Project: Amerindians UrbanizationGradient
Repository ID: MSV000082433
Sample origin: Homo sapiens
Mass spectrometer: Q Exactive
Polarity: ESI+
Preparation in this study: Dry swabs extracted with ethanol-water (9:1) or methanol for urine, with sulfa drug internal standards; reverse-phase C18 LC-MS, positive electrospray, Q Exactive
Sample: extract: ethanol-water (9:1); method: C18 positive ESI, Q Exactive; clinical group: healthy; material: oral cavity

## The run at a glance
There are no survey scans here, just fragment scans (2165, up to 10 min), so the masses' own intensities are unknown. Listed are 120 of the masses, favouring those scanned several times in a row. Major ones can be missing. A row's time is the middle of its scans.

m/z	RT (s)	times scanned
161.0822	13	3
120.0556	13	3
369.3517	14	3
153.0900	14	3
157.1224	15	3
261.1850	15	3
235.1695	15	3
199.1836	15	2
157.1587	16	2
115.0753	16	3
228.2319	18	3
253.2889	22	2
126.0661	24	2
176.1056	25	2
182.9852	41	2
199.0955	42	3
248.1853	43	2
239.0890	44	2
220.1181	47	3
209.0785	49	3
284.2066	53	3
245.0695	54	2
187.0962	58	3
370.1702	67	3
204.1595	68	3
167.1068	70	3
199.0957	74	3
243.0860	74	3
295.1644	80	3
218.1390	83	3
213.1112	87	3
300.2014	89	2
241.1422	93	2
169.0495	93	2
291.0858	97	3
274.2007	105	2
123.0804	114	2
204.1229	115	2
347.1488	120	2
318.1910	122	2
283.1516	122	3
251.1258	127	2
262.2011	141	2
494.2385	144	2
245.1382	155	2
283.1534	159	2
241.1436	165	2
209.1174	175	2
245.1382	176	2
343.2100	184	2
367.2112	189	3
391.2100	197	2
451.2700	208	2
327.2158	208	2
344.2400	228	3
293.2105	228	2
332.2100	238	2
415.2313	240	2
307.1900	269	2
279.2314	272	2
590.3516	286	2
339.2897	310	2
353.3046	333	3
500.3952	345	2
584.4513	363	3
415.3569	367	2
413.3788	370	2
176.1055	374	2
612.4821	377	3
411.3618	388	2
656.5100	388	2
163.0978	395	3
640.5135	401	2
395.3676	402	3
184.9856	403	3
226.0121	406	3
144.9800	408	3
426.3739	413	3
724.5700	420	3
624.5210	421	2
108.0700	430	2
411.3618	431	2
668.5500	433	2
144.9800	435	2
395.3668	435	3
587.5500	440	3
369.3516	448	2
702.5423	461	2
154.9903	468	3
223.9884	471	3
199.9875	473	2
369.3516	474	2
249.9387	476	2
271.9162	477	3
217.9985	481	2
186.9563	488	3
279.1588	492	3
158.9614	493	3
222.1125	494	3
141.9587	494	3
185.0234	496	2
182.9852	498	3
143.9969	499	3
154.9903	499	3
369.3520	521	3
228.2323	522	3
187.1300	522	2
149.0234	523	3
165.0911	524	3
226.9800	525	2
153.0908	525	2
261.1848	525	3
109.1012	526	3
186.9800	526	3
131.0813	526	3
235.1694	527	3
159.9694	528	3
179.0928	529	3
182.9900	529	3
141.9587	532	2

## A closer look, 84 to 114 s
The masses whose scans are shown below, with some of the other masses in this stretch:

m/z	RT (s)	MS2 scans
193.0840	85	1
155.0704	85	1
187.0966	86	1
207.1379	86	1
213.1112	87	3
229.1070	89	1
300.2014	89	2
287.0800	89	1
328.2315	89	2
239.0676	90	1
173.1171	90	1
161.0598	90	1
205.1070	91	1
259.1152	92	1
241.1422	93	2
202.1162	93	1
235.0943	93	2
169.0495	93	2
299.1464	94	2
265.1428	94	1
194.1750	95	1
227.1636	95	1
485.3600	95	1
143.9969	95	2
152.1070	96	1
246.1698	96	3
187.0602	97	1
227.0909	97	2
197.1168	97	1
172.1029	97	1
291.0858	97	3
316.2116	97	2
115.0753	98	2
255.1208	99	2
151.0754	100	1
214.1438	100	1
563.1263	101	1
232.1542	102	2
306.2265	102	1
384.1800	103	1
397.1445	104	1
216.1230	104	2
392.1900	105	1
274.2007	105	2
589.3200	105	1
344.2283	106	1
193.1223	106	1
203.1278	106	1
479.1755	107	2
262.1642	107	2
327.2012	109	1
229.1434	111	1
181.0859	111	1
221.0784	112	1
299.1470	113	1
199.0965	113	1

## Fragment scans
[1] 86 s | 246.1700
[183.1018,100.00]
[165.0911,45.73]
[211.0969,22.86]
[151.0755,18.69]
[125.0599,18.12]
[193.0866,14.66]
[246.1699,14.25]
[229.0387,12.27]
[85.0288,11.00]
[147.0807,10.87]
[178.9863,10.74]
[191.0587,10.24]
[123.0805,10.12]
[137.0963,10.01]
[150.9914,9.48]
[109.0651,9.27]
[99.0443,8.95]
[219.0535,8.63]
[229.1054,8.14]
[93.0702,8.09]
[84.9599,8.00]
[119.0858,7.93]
Best ion formula, uncertain: C12H24NO4+.
Peak formulas, by exact mass: m/z 246.1699 precursor | m/z 183.1018 C10H15O3+ | m/z 165.0911 C10H13O2+ | m/z 151.0755 C9H11O2+ | m/z 147.0807 C10H11O+ | m/z 137.0963 C9H13O+ | m/z 125.0599 C7H9O2+ | m/z 119.0858 C9H11+ | m/z 109.0651 C7H9O+ | m/z 99.0443 C5H7O2+ | m/z 93.0702 C7H9+ | m/z 85.0288 C4H5O2+

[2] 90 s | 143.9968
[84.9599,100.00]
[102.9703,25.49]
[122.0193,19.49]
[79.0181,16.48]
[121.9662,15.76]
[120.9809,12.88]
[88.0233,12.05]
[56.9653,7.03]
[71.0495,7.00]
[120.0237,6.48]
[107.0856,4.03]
Reads as inorganic or metal-containing ion. A better scan would help confirm this.

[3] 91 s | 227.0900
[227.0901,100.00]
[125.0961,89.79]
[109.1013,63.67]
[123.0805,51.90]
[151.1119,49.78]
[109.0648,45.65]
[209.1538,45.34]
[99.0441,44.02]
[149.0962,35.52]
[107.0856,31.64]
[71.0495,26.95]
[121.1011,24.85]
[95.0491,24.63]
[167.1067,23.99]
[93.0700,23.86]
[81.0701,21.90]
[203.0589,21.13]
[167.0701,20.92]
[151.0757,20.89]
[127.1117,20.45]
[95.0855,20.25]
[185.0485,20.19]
C9H16NaO5+; most likely C9H16O5 as [M+Na]+. No structure assigned. Another ion of the same compound would help confirm this.
Peak formulas, by exact mass: m/z 227.0901 precursor | m/z 167.0701 C9H11O3+ | m/z 151.0757 C9H11O2+ | m/z 109.1013 C8H13+ | m/z 109.0648 C7H9O+ | m/z 107.0856 C8H11+ | m/z 99.0441 C5H7O2+ | m/z 95.0855 C7H11+ | m/z 95.0491 C6H7O+ | m/z 93.0700 C7H9+ | m/z 81.0701 C6H9+ | m/z 71.0495 C4H7O+

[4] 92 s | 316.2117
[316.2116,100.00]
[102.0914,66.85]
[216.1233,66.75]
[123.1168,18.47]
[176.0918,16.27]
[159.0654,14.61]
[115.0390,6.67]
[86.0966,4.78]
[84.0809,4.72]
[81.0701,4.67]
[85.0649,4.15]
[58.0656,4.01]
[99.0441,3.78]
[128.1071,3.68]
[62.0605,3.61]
Tentatively COC(=O)CCC(=O)OCCN1C(C)(C)CC(O)CC1(C)C (C16H29NO5, [M+H]+).
Peak formulas, by exact mass: m/z 316.2116 precursor | m/z 216.1233 C10H18NO4+ | m/z 176.0918 C7H14NO4+ | m/z 159.0654 C7H11O4+ | m/z 128.1071 C7H14NO+ | m/z 123.1168 C9H15+ | m/z 115.0390 C5H7O3+ | m/z 102.0914 C5H12NO+ | m/z 99.0441 C5H7O2+ | m/z 86.0966 C5H12N+ | m/z 85.0649 C5H9O+ | m/z 84.0809 C5H10N+ | m/z 81.0701 C6H9+ | m/z 62.0605 C2H8NO+ | m/z 58.0656 C3H8N+
Candidates for C16H29NO5 [M+H]+, with the chance of each: COC(=O)CCC(=O)OCCN1C(C)(C)CC(O)CC1(C)C, p=0.62 | C=C(CC(=O)OC)OOCCN1C(C)(C)CC(O)CC1(C)C, p=0.07 | COC(=O)CCC(=O)OCCN1C(C)(C)CCC(O)C1(C)C, p=0.05 | other, p=0.26

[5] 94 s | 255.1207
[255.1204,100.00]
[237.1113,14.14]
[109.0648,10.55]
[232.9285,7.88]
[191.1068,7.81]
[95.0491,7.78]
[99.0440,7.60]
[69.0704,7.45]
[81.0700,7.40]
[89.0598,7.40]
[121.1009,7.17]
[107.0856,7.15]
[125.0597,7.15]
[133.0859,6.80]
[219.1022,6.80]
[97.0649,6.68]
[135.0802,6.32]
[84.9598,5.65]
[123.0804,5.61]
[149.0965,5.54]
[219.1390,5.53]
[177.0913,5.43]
C11H20NaO5+; most likely C11H20O5 as [M+Na]+. No structure assigned. A better scan would help confirm this.
Peak formulas, by exact mass: m/z 255.1204 precursor | m/z 177.0913 C11H13O2+ | m/z 149.0965 C10H13O+ | m/z 125.0597 C7H9O2+ | m/z 109.0648 C7H9O+ | m/z 107.0856 C8H11+ | m/z 99.0440 C5H7O2+ | m/z 97.0649 C6H9O+ | m/z 95.0491 C6H7O+ | m/z 89.0598 C4H9O2+ | m/z 81.0700 C6H9+ | m/z 69.0704 C5H9+

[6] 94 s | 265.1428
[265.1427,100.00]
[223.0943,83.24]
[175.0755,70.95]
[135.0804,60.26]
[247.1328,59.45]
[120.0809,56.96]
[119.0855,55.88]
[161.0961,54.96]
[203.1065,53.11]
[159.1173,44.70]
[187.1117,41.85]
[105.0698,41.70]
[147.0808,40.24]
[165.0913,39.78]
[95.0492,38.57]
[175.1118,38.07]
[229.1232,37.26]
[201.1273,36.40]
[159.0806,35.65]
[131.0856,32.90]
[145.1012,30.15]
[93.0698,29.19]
Neutral losses: H2O to 247.1328, CH2O2 + H2O to 201.1273, C6H10O4 to 119.0855. Low-mass fragments fit 159.1173 C12H15+, 145.1012 C11H13+, 131.0856 C10H11+, 120.0809 C8H10N+, 119.0855 C9H11+, 105.0698 C8H9+, 95.0492 C6H7O+, 93.0698 C7H9+. No formula scored well. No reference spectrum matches.

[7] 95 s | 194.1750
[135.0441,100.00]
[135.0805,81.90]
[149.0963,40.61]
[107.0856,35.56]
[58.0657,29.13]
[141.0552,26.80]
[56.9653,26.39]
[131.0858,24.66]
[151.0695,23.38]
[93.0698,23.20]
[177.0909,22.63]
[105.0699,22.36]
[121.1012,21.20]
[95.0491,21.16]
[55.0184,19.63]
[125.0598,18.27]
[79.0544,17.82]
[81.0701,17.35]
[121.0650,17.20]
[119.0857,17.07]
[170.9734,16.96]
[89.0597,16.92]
No formula scored well. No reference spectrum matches.

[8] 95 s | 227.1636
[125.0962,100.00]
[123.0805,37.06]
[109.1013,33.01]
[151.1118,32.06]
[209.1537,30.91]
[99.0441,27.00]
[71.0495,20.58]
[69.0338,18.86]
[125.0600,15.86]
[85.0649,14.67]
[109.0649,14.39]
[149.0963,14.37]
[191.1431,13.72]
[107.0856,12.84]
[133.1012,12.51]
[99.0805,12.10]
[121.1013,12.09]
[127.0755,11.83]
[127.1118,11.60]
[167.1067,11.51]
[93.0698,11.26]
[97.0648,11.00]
Composition C13H23O3+; not identified further.
Peak formulas, by exact mass: m/z 209.1537 C13H21O2+ | m/z 191.1431 C13H19O+ | m/z 167.1067 C10H15O2+ | m/z 151.1118 C10H15O+ | m/z 149.0963 C10H13O+ | m/z 127.1118 C8H15O+ | m/z 127.0755 C7H11O2+ | m/z 125.0600 C7H9O2+ | m/z 109.1013 C8H13+ | m/z 109.0649 C7H9O+ | m/z 107.0856 C8H11+ | m/z 99.0805 C6H11O+ | m/z 99.0441 C5H7O2+ | m/z 97.0648 C6H9O+ | m/z 93.0698 C7H9+ | m/z 85.0649 C5H9O+ | m/z 71.0495 C4H7O+ | m/z 69.0338 C4H5O+

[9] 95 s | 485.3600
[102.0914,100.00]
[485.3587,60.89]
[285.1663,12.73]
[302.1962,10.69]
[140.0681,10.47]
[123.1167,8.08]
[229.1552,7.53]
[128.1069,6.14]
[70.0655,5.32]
Tentatively CC1(C)CC(OC(=O)CCC(=O)OC2CC(C)(C)N(CCO)C(C)(C)C2)CC(C)(C)N1CCO (C26H48N2O6, [M+H]+).
Peak formulas, by exact mass: m/z 485.3587 precursor | m/z 302.1962 C15H28NO5+ | m/z 229.1552 C11H21N2O3+ | m/z 128.1069 C7H14NO+ | m/z 123.1167 C9H15+ | m/z 102.0914 C5H12NO+ | m/z 70.0655 C4H8N+
Candidates for C26H48N2O6 [M+H]+, with the chance of each: CC1(C)CC(OC(=O)CCC(=O)OC2CC(C)(C)N(CCO)C(C)(C)C2)CC(C)(C)N1CCO, p=0.70 | CCON1C(C)(C)CC(OC(=O)CCC(=O)OC2CC(C)(C)N(OCC)C(C)(C)C2)CC1(C)C, p=0.04 | other, p=0.26

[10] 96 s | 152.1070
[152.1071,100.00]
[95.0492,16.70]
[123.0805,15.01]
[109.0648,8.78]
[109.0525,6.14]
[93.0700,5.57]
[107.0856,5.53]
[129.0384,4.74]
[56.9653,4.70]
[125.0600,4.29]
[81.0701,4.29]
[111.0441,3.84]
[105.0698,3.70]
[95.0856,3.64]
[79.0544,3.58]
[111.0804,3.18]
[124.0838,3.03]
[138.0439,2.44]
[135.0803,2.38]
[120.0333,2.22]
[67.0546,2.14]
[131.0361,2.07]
C9H14NO+; most likely C9H13NO as [M+H]+. No structure assigned.
Peak formulas, by exact mass: m/z 152.1071 precursor | m/z 111.0804 C7H11O+ | m/z 109.0648 C7H9O+ | m/z 109.0525 C6H7NO+• | m/z 107.0856 C8H11+ | m/z 105.0698 C8H9+ | m/z 95.0856 C7H11+ | m/z 95.0492 C6H7O+ | m/z 93.0700 C7H9+ | m/z 81.0701 C6H9+ | m/z 79.0544 C6H7+ | m/z 67.0546 C5H7+

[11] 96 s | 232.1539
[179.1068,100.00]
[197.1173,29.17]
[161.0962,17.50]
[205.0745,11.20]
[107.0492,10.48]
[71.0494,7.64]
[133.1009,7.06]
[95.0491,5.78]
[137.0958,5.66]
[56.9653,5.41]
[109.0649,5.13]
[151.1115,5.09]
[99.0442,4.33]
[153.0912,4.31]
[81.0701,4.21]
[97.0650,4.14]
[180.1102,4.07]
C11H22NO4+; most likely C11H18O4 as [M+NH4]+. No structure assigned.
Peak formulas, by exact mass: m/z 197.1173 C11H17O3+ | m/z 179.1068 C11H15O2+ | m/z 161.0962 C11H13O+ | m/z 153.0912 C9H13O2+ | m/z 151.1115 C10H15O+ | m/z 137.0958 C9H13O+ | m/z 109.0649 C7H9O+ | m/z 107.0492 C7H7O+ | m/z 99.0442 C5H7O2+ | m/z 97.0650 C6H9O+ | m/z 95.0491 C6H7O+ | m/z 81.0701 C6H9+ | m/z 71.0494 C4H7O+

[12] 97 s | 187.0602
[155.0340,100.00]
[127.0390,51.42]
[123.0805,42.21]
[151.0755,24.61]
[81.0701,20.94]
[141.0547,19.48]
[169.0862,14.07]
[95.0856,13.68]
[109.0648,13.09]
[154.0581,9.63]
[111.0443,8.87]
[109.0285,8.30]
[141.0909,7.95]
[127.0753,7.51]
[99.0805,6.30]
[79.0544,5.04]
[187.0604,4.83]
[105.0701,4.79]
C8H11O5+; most likely C8H10O5 as [M+H]+. No structure assigned.
Peak formulas, by exact mass: m/z 187.0604 precursor | m/z 155.0340 C7H7O4+ | m/z 141.0547 C7H9O3+ | m/z 127.0390 C6H7O3+ | m/z 111.0443 C6H7O2+ | m/z 109.0648 C7H9O+ | m/z 109.0285 C6H5O2+ | m/z 99.0805 C6H11O+ | m/z 81.0701 C6H9+ | m/z 79.0544 C6H7+
Candidates for C8H10O5 [M+H]+, with the chance of each: methyl 2-(3-methoxy-5-oxo-2H-furan-2-yl)acetate, COC(=O)CC1OC(=O)C=C1OC, p=0.18 | other, p=0.82

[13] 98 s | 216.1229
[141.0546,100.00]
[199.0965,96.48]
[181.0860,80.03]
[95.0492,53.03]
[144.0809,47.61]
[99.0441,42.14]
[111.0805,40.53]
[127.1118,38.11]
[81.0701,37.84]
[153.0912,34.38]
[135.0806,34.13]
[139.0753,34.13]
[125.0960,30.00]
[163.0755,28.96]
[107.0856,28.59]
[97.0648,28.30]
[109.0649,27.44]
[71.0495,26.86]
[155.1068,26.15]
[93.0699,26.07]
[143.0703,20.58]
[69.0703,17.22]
Composition C10H18NO4+; not identified further.
Peak formulas, by exact mass: m/z 199.0965 C10H15O4+ | m/z 181.0860 C10H13O3+ | m/z 163.0755 C10H11O2+ | m/z 155.1068 C9H15O2+ | m/z 153.0912 C9H13O2+ | m/z 143.0703 C7H11O3+ | m/z 141.0546 C7H9O3+ | m/z 139.0753 C8H11O2+ | m/z 127.1118 C8H15O+ | m/z 111.0805 C7H11O+ | m/z 109.0649 C7H9O+ | m/z 107.0856 C8H11+ | m/z 99.0441 C5H7O2+ | m/z 97.0648 C6H9O+ | m/z 95.0492 C6H7O+ | m/z 93.0699 C7H9+ | m/z 81.0701 C6H9+ | m/z 71.0495 C4H7O+ | m/z 69.0703 C5H9+

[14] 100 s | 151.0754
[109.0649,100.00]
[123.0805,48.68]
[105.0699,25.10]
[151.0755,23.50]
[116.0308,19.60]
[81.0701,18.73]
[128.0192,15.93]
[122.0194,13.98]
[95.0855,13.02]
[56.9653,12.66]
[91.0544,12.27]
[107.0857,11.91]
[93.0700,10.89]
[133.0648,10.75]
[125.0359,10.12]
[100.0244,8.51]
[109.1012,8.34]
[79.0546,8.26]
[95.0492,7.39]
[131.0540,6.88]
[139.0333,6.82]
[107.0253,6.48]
Composition C9H11O2+; not identified further.
Peak formulas, by exact mass: m/z 151.0755 precursor | m/z 133.0648 C9H9O+ | m/z 109.0649 C7H9O+ | m/z 107.0857 C8H11+ | m/z 105.0699 C8H9+ | m/z 95.0855 C7H11+ | m/z 95.0492 C6H7O+ | m/z 93.0700 C7H9+ | m/z 91.0544 C7H7+ | m/z 81.0701 C6H9+ | m/z 79.0546 C6H7+

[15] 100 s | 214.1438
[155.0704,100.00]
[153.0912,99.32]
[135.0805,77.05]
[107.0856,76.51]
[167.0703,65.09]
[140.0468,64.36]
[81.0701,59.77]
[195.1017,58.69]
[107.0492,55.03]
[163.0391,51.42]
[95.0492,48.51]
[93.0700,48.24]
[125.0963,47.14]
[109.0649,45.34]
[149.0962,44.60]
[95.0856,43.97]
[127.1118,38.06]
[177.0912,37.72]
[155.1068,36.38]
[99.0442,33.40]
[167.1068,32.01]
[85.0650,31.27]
C11H20NO3+; most likely C11H16O3 as [M+NH4]+. No structure assigned.
Peak formulas, by exact mass: m/z 167.1068 C10H15O2+ | m/z 155.1068 C9H15O2+ | m/z 155.0704 C8H11O3+ | m/z 153.0912 C9H13O2+ | m/z 149.0962 C10H13O+ | m/z 140.0468 C7H8O3+• | m/z 127.1118 C8H15O+ | m/z 109.0649 C7H9O+ | m/z 107.0856 C8H11+ | m/z 107.0492 C7H7O+ | m/z 99.0442 C5H7O2+ | m/z 95.0856 C7H11+ | m/z 95.0492 C6H7O+ | m/z 93.0700 C7H9+ | m/z 85.0650 C5H9O+ | m/z 81.0701 C6H9+

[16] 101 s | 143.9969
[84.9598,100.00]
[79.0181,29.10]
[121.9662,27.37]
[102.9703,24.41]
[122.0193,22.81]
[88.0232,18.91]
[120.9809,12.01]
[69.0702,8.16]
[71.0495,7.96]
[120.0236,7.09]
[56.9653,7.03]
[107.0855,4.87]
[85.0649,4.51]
Reads as inorganic or metal-containing ion.

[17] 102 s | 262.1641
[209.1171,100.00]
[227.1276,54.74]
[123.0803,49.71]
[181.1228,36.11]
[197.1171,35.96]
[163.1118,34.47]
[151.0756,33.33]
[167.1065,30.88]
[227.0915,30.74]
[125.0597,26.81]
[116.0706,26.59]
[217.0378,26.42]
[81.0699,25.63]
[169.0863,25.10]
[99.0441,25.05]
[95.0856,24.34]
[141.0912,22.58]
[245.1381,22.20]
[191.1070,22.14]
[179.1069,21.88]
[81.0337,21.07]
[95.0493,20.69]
Composition C12H24NO5+; not identified further.
Peak formulas, by exact mass: m/z 245.1381 C12H21O5+ | m/z 227.1276 C12H19O4+ | m/z 209.1171 C12H17O3+ | m/z 197.1171 C11H17O3+ | m/z 191.1070 C12H15O2+ | m/z 181.1228 C11H17O2+ | m/z 179.1069 C11H15O2+ | m/z 169.0863 C9H13O3+ | m/z 167.1065 C10H15O2+ | m/z 163.1118 C11H15O+ | m/z 151.0756 C9H11O2+ | m/z 141.0912 C8H13O2+ | m/z 125.0597 C7H9O2+ | m/z 99.0441 C5H7O2+ | m/z 95.0856 C7H11+ | m/z 95.0493 C6H7O+ | m/z 81.0699 C6H9+ | m/z 81.0337 C5H5O+

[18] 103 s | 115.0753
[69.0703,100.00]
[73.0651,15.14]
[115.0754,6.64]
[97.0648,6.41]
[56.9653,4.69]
C6H11O2+; most likely C6H10O2 as [M+H]+. No structure assigned. Class: Lactones.
Peak formulas, by exact mass: m/z 115.0754 precursor | m/z 97.0648 C6H9O+ | m/z 73.0651 C4H9O+ | m/z 69.0703 C5H9+

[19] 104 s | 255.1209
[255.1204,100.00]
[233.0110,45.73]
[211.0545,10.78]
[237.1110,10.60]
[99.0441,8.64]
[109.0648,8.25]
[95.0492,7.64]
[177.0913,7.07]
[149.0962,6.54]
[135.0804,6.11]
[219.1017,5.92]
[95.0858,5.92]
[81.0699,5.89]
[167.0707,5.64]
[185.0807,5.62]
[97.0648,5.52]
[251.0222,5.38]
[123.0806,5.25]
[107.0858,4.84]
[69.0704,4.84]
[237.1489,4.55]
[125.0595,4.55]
C11H20NaO5+; most likely C11H20O5 as [M+Na]+. No structure assigned. A better scan would help confirm this.
Peak formulas, by exact mass: m/z 255.1204 precursor | m/z 237.1110 C11H18NaO4+ | m/z 185.0807 C9H13O4+ | m/z 177.0913 C11H13O2+ | m/z 167.0707 C9H11O3+ | m/z 149.0962 C10H13O+ | m/z 125.0595 C7H9O2+ | m/z 109.0648 C7H9O+ | m/z 107.0858 C8H11+ | m/z 99.0441 C5H7O2+ | m/z 97.0648 C6H9O+ | m/z 95.0858 C7H11+ | m/z 95.0492 C6H7O+ | m/z 81.0699 C6H9+ | m/z 69.0704 C5H9+

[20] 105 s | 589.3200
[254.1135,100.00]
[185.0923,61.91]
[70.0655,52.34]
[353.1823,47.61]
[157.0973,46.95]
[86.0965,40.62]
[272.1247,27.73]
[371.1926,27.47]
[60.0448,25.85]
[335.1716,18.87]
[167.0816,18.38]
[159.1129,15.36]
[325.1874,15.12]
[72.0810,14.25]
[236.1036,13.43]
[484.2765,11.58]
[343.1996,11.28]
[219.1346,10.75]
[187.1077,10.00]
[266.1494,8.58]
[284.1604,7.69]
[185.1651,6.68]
C25H45N6O10+; most likely C25H44N6O10 as [M+H]+. No structure assigned. Class: Polypeptides.
Peak formulas, by exact mass: m/z 484.2765 C22H38N5O7+ | m/z 343.1996 C17H29NO6+• | m/z 284.1604 C13H22N3O4+ | m/z 272.1247 C11H18N3O5+ | m/z 266.1494 C13H20N3O3+ | m/z 254.1135 C11H16N3O4+ | m/z 236.1036 C11H14N3O3+ | m/z 187.1077 C8H15N2O3+ | m/z 185.1651 C10H21N2O+ | m/z 185.0923 C8H13N2O3+ | m/z 167.0816 C8H11N2O2+ | m/z 159.1129 C7H15N2O2+ | m/z 157.0973 C7H13N2O2+ | m/z 86.0965 C5H12N+ | m/z 72.0810 C4H10N+ | m/z 70.0655 C4H8N+ | m/z 60.0448 C2H6NO+

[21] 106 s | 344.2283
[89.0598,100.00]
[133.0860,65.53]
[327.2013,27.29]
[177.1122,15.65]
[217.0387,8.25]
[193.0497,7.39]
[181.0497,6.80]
heptaethylene glycol, OCCOCCOCCOCCOCCOCCOCCO; C14H30O8, [M+NH4]+. No standard was run.
Peak formulas, by exact mass: m/z 327.2013 C14H31O8+ | m/z 177.1122 C8H17O4+ (piece *CCOCCOCCOCCO) | m/z 89.0598 C4H9O2+ (piece *CCOCCO)
Candidates for C14H30O8 [M+NH4]+, with the chance of each: heptaethylene glycol, OCCOCCOCCOCCOCCOCCOCCO, p=0.95 | other, p=0.05

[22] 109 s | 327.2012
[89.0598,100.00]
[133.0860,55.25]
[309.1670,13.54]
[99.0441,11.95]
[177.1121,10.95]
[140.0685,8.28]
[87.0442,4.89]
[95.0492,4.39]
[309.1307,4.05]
Comes out with scan 21, and the two masses fit one molecule, C14H30O8, as [M+NH4]+ there and [M+H]+ here. Likely heptaethylene glycol, OCCOCCOCCOCCOCCOCCOCCO or a close isomer (C14H30O8, [M+H]+).
Peak formulas, by exact mass: m/z 177.1121 C8H17O4+ | m/z 99.0441 C5H7O2+ | m/z 95.0492 C6H7O+ | m/z 89.0598 C4H9O2+ | m/z 87.0442 C4H7O2+
Candidates for C14H30O8 [M+H]+, with the chance of each: heptaethylene glycol, OCCOCCOCCOCCOCCOCCOCCO, p=0.49 | other, p=0.51

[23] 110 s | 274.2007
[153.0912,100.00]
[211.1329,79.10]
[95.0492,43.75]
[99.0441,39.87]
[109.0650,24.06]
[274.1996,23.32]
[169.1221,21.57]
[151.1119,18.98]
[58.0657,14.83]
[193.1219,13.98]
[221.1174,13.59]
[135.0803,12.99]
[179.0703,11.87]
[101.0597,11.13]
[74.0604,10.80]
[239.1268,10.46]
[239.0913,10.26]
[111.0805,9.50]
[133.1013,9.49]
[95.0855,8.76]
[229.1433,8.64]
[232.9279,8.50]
Composition C14H28NO4+; not identified further. A better scan would help confirm this.
Peak formulas, by exact mass: m/z 274.1996 precursor | m/z 229.1433 C12H21O4+ | m/z 211.1329 C12H19O3+ | m/z 193.1219 C12H17O2+ | m/z 169.1221 C10H17O2+ | m/z 111.0805 C7H11O+ | m/z 109.0650 C7H9O+ | m/z 101.0597 C5H9O2+ | m/z 99.0441 C5H7O2+ | m/z 95.0855 C7H11+ | m/z 95.0492 C6H7O+

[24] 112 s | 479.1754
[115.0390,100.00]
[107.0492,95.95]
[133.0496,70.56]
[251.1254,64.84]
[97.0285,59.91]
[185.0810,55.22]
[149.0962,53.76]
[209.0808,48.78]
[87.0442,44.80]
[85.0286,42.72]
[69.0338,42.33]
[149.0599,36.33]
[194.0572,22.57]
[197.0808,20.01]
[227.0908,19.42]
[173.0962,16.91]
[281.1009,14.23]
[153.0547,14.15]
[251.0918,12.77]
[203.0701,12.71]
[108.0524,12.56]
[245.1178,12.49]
Composition C20H31O13+; not identified further.
Peak formulas, by exact mass: m/z 281.1009 C14H17O6+ | m/z 251.0918 C13H15O5+ | m/z 245.1178 C15H17O3+ | m/z 227.0908 C11H15O5+ | m/z 209.0808 C11H13O4+ | m/z 203.0701 C12H11O3+ | m/z 197.0808 C10H13O4+ | m/z 194.0572 C10H10O4+• | m/z 185.0810 C9H13O4+ | m/z 173.0962 C12H13O+ | m/z 153.0547 C8H9O3+ | m/z 149.0962 C10H13O+ | m/z 149.0599 C9H9O2+ | m/z 133.0496 C5H9O4+ | m/z 115.0390 C5H7O3+ | m/z 107.0492 C7H7O+ | m/z 97.0285 C5H5O2+ | m/z 87.0442 C4H7O2+ | m/z 85.0286 C4H5O2+ | m/z 69.0338 C4H5O+

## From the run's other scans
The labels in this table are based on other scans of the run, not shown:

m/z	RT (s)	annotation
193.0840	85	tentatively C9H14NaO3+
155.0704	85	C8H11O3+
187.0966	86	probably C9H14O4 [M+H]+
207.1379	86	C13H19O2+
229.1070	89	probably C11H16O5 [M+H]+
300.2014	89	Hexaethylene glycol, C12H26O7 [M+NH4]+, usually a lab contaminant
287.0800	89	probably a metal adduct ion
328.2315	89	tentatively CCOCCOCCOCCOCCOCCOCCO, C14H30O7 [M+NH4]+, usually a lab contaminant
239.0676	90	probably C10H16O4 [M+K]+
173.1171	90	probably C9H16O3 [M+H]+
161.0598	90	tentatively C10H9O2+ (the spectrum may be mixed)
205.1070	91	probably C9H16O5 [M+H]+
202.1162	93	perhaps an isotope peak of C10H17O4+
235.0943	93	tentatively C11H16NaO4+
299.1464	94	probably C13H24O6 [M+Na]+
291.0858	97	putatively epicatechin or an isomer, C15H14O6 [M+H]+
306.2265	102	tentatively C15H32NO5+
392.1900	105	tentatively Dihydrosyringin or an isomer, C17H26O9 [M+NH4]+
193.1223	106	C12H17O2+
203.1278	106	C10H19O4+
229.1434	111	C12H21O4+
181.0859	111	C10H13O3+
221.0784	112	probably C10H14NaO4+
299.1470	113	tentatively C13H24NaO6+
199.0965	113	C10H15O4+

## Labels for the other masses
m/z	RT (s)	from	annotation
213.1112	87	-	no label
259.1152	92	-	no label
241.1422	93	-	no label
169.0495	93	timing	probably [M+H-H2O]+ of the molecule that gives 187.0602 (C8H10O5)
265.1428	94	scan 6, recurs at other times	no label (perhaps background, or a peak's tail)
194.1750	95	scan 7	no label
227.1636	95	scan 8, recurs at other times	C13H23O3+ (perhaps background, or a peak's tail)
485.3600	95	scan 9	tentatively CC1(C)CC(OC(=O)CCC(=O)OC2CC(C)(C)N(CCO)C(C)(C)C2)CC(C)(C)N1CCO, C26H48N2O6 [M+H]+, usually a lab contaminant
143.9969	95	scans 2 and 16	probably an inorganic or metal-containing ion
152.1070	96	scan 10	probably C9H13NO [M+H]+
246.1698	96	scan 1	tentatively C12H24NO4+
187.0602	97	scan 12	probably C8H10O5 [M+H]+
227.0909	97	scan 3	probably C9H16O5 [M+Na]+
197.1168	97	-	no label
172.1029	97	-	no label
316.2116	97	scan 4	tentatively COC(=O)CCC(=O)OCCN1C(C)(C)CC(O)CC1(C)C, C16H29NO5 [M+H]+, usually a lab contaminant
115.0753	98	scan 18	probably C6H10O2 [M+H]+
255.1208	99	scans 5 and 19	probably C11H20O5 [M+Na]+
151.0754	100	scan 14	C9H11O2+
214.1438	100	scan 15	probably C11H16O3 [M+NH4]+
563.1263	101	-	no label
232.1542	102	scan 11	probably C11H18O4 [M+NH4]+
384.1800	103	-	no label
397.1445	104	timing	probably [M+Na]+ of the molecule that gives 392.1900 (tentatively Dihydrosyringin or an isomer)
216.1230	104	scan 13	C10H18NO4+
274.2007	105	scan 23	probably C14H28NO4+
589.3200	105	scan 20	probably C25H44N6O10 [M+H]+
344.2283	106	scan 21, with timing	probably [M+NH4]+ of the molecule that gives 327.2012 (likely heptaethylene glycol or an isomer), usually a lab contaminant
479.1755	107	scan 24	C20H31O13+
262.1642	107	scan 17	C12H24NO5+
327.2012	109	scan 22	likely heptaethylene glycol or an isomer, C14H30O8 [M+H]+, usually a lab contaminant

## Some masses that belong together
- At 97 s, 2 masses probably come from one molecule, C8H10O5: 187.0602 [M+H]+ and 169.0495 [M+H-H2O]+.
- At 105 s, 2 masses probably come from one molecule, tentatively Dihydrosyringin or an isomer (C17H26O9): 392.1900 [M+NH4]+ and 397.1445 [M+Na]+.
- At 109 s, 2 masses probably come from one molecule, likely heptaethylene glycol or an isomer (C14H30O8), usually a lab contaminant: 327.2012 [M+H]+ and 344.2283 [M+NH4]+.